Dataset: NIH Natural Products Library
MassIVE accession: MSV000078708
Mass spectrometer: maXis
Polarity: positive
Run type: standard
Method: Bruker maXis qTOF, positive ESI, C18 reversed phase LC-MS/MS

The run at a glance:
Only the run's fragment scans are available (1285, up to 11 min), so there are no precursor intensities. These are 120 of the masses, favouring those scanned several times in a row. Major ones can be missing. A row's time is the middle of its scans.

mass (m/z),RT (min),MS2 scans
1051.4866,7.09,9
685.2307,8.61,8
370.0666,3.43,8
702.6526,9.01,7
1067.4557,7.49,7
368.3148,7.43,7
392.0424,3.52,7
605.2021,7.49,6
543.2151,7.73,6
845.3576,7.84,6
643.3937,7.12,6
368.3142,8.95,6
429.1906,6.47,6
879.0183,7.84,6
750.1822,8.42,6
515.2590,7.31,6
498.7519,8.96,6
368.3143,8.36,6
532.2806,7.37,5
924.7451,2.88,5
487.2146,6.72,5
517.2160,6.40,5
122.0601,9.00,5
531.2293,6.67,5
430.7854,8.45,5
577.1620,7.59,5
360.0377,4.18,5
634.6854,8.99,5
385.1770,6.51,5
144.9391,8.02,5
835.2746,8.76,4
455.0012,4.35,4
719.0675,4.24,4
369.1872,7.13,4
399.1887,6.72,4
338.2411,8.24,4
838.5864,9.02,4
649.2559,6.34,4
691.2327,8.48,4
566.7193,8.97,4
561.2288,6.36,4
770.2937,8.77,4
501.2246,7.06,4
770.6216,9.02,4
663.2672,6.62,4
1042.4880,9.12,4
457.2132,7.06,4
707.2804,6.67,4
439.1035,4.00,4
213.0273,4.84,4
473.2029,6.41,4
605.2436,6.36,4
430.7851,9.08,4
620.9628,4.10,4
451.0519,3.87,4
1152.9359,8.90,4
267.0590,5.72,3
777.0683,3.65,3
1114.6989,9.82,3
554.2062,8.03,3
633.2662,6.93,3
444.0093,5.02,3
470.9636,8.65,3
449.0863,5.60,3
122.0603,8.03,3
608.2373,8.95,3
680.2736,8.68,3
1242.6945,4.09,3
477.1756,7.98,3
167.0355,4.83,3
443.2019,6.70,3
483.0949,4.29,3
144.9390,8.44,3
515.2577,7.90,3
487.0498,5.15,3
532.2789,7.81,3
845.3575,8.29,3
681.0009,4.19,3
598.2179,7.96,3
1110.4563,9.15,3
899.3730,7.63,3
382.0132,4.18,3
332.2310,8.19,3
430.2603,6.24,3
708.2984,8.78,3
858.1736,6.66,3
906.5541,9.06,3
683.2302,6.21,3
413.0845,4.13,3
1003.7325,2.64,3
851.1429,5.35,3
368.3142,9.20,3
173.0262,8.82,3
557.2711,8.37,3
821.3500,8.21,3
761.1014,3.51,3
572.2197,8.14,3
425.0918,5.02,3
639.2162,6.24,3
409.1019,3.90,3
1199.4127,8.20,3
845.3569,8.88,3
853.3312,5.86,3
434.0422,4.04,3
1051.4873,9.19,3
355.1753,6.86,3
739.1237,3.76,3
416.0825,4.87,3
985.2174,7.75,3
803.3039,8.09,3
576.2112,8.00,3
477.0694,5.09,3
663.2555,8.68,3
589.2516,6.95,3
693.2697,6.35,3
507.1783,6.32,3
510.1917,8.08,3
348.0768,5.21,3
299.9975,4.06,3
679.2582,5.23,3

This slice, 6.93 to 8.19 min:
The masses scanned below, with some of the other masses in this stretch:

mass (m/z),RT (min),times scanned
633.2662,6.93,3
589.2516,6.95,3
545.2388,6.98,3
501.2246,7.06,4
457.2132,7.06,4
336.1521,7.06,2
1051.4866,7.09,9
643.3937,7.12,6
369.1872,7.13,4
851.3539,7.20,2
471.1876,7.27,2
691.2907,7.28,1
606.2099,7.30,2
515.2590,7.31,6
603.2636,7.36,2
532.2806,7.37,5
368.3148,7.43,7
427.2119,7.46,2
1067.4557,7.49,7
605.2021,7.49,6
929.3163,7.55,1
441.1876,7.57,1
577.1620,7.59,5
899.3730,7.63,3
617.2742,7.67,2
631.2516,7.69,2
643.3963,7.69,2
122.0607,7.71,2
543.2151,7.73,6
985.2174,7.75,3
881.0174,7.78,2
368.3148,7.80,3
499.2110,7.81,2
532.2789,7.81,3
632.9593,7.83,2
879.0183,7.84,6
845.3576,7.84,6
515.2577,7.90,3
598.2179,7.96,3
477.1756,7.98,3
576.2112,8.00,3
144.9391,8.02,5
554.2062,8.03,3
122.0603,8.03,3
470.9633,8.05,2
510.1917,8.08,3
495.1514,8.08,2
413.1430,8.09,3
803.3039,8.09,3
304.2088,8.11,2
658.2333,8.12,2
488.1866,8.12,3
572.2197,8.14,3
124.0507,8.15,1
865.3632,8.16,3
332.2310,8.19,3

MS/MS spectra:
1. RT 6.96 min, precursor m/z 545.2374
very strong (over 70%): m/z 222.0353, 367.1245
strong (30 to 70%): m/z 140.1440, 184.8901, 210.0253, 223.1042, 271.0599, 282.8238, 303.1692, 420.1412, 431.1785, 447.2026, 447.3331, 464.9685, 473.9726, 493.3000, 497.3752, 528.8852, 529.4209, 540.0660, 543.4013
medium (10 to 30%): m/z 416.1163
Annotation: Formula candidates: C33H34N2NaO4+, score 0.19. Fragments with one fitting formula: 140.1440 C9H18N+.

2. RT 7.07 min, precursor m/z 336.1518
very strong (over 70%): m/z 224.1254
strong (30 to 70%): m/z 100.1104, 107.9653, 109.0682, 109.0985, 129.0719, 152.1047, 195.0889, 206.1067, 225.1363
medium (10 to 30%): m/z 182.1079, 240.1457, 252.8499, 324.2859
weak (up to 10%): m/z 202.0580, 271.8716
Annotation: Ion formula probably C16H22N3O5+. The call may need more than this one scan.

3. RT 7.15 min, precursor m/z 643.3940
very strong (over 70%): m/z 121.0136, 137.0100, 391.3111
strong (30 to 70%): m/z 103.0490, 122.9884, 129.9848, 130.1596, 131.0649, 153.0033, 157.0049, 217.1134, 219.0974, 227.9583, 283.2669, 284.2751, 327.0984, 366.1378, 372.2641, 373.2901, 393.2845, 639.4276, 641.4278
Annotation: Fragments with one fitting formula: 130.1596 C8H20N+, 103.0490 C3H7N2O2+.

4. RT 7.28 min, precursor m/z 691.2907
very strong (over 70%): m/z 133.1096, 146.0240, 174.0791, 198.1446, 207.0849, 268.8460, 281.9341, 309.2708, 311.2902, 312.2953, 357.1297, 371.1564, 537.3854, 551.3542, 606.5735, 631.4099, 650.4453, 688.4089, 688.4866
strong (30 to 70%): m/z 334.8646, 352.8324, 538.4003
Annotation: No annotation.

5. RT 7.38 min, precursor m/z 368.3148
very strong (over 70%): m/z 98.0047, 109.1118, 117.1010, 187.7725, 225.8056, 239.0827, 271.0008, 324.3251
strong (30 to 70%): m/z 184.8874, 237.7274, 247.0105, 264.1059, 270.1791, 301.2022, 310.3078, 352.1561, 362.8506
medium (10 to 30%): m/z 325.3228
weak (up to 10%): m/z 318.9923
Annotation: Precursor loses CO2 to 324.3251. Fragments with one fitting formula: 117.1010 C5H13N2O+.

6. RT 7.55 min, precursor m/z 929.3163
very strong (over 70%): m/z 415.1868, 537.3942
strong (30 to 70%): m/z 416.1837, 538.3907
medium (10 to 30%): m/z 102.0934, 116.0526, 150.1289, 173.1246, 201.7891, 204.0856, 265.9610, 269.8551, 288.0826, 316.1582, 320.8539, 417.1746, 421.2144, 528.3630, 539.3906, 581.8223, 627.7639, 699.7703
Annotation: Fragments with one fitting formula: 150.1289 C10H16N+, 102.0934 C5H12NO+.

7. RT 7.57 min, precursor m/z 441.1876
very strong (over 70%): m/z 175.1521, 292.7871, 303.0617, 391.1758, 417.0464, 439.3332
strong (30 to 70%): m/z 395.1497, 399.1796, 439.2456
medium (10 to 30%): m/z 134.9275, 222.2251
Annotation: Precursor loses C2H2O to 399.1796, C2H6O to 395.1497.

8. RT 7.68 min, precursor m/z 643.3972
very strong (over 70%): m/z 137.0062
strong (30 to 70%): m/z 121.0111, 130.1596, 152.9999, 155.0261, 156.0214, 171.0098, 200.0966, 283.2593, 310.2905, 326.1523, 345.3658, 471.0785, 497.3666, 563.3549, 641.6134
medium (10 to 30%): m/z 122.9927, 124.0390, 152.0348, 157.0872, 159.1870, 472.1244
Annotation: Fragments with one fitting formula: 159.1870 C9H23N2+, 130.1596 C8H20N+.

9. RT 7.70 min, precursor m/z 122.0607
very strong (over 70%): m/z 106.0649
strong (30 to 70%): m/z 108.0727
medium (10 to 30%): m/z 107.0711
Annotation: Ion formula probably C7H8NO+. This scan alone may not settle the call.

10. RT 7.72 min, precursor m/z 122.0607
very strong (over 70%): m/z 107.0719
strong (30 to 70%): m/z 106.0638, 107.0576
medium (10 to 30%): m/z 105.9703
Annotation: Ion formula probably C7H8NO+. This scan alone may not settle the call. Some main peaks are unassigned, so the spectrum may be mixed.

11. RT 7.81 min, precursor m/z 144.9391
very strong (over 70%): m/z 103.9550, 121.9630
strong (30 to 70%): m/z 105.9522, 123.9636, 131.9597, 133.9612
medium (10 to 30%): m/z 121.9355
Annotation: Likely inorganic or metal-containing ion.

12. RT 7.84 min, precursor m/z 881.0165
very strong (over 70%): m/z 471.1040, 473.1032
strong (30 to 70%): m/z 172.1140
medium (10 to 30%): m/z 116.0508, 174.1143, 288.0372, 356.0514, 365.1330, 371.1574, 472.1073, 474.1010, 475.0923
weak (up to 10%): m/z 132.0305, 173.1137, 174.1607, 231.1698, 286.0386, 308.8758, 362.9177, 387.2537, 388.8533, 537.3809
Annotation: Fragments with one fitting formula: 174.1607 C8H20N3O+.

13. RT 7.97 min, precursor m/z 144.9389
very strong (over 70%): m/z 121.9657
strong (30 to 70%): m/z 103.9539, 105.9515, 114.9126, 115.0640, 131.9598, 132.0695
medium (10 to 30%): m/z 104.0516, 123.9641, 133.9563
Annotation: Likely inorganic or metal-containing ion.

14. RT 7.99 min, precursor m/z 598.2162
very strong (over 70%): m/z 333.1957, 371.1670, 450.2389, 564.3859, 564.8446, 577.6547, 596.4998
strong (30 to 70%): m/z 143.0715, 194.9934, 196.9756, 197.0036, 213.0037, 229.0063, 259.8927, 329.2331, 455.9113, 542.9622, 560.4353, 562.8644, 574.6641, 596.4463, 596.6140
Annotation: Ion formula probably C27H36NO14+. This scan alone may not settle the call. Some main peaks are unassigned, so the spectrum may be mixed.

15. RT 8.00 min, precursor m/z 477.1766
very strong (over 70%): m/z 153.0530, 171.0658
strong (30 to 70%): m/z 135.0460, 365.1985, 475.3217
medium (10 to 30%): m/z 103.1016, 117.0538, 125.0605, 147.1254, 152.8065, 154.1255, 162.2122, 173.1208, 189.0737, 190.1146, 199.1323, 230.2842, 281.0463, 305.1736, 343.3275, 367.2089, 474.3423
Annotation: Fragments with one fitting formula: 147.1254 C5H15N4O+, 117.0538 C5H9O3+.

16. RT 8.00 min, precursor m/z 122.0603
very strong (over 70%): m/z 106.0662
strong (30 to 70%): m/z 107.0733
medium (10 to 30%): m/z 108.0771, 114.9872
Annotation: Ion formula probably C7H8NO+. This scan alone may not settle the call.

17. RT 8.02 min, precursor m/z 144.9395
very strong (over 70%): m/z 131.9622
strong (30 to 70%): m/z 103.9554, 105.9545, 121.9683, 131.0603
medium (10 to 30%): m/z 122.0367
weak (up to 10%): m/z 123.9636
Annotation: Likely inorganic or metal-containing ion.

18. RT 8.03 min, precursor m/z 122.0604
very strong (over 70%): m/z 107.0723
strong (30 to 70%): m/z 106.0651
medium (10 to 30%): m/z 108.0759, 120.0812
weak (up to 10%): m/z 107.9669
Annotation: Ion formula probably C7H8NO+. This scan alone may not settle the call. Some main peaks are unassigned, so the spectrum may be mixed.

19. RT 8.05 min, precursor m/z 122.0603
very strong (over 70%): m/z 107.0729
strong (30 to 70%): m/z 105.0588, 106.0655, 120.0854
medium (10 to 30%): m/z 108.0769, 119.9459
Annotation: Ion formula probably C7H8NO+. This scan alone may not settle the call. Some main peaks are unassigned, so the spectrum may be mixed.

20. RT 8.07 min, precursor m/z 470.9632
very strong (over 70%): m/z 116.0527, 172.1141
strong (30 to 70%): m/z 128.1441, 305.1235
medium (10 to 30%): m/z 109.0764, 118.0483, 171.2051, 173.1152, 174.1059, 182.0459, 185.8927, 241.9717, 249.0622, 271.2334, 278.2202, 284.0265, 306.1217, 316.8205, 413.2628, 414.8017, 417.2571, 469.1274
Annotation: Fragments with one fitting formula: 128.1441 C8H18N+, 118.0483 C4H8NO3+.

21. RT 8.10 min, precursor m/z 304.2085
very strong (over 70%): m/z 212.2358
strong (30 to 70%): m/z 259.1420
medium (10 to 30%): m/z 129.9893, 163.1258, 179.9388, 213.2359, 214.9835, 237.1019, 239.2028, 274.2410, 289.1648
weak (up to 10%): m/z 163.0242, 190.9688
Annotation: Formula candidates: C15H30NO5+, score 0.14.

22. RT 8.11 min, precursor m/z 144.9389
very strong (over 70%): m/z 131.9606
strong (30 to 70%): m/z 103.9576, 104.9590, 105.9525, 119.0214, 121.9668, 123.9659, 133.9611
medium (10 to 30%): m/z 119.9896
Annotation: Likely inorganic or metal-containing ion. This scan alone may not settle the call.

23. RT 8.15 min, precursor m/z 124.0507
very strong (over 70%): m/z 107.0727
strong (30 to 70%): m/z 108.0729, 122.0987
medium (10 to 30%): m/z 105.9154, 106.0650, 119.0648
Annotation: Ion formula probably C5H6N3O+. Some main peaks are unassigned, so the spectrum may be mixed.

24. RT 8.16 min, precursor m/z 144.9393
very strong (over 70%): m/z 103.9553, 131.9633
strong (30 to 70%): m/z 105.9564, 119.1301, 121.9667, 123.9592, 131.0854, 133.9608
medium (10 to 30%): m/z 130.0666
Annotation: Likely inorganic or metal-containing ion.

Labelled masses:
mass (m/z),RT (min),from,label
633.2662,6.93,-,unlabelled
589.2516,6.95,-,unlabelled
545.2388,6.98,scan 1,unlabelled
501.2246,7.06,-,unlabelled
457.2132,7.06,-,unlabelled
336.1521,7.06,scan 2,tentatively C16H22N3O5+
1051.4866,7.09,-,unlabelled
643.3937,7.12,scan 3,unlabelled
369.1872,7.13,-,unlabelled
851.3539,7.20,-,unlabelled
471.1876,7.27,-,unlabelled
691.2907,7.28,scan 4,unlabelled
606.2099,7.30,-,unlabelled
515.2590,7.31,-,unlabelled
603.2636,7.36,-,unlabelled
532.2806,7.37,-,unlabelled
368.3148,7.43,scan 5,unlabelled
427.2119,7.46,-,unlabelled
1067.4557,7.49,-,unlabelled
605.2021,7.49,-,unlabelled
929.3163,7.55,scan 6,unlabelled
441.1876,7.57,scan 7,unlabelled
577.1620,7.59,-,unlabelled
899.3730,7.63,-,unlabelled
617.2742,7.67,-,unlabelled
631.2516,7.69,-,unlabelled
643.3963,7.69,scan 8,unlabelled
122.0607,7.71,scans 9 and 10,tentatively C7H8NO+
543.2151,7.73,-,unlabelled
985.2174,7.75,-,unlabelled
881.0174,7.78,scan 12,unlabelled
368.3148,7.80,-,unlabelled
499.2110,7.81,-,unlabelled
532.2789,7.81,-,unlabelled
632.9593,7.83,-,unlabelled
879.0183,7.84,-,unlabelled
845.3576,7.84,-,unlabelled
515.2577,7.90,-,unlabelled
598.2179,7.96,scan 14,tentatively C27H36NO14+ (the spectrum may be mixed)
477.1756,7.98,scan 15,unlabelled
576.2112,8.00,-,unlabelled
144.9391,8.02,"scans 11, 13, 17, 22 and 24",probably an inorganic or metal-containing ion
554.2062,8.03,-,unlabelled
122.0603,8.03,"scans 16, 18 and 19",tentatively C7H8NO+
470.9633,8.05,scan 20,unlabelled
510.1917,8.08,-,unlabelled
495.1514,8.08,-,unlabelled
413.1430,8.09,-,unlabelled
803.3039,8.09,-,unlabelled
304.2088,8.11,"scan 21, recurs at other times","unlabelled (perhaps background, or a peak's tail)"
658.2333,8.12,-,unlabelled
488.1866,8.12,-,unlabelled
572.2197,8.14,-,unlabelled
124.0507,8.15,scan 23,tentatively C5H6N3O+ (the spectrum may be mixed)
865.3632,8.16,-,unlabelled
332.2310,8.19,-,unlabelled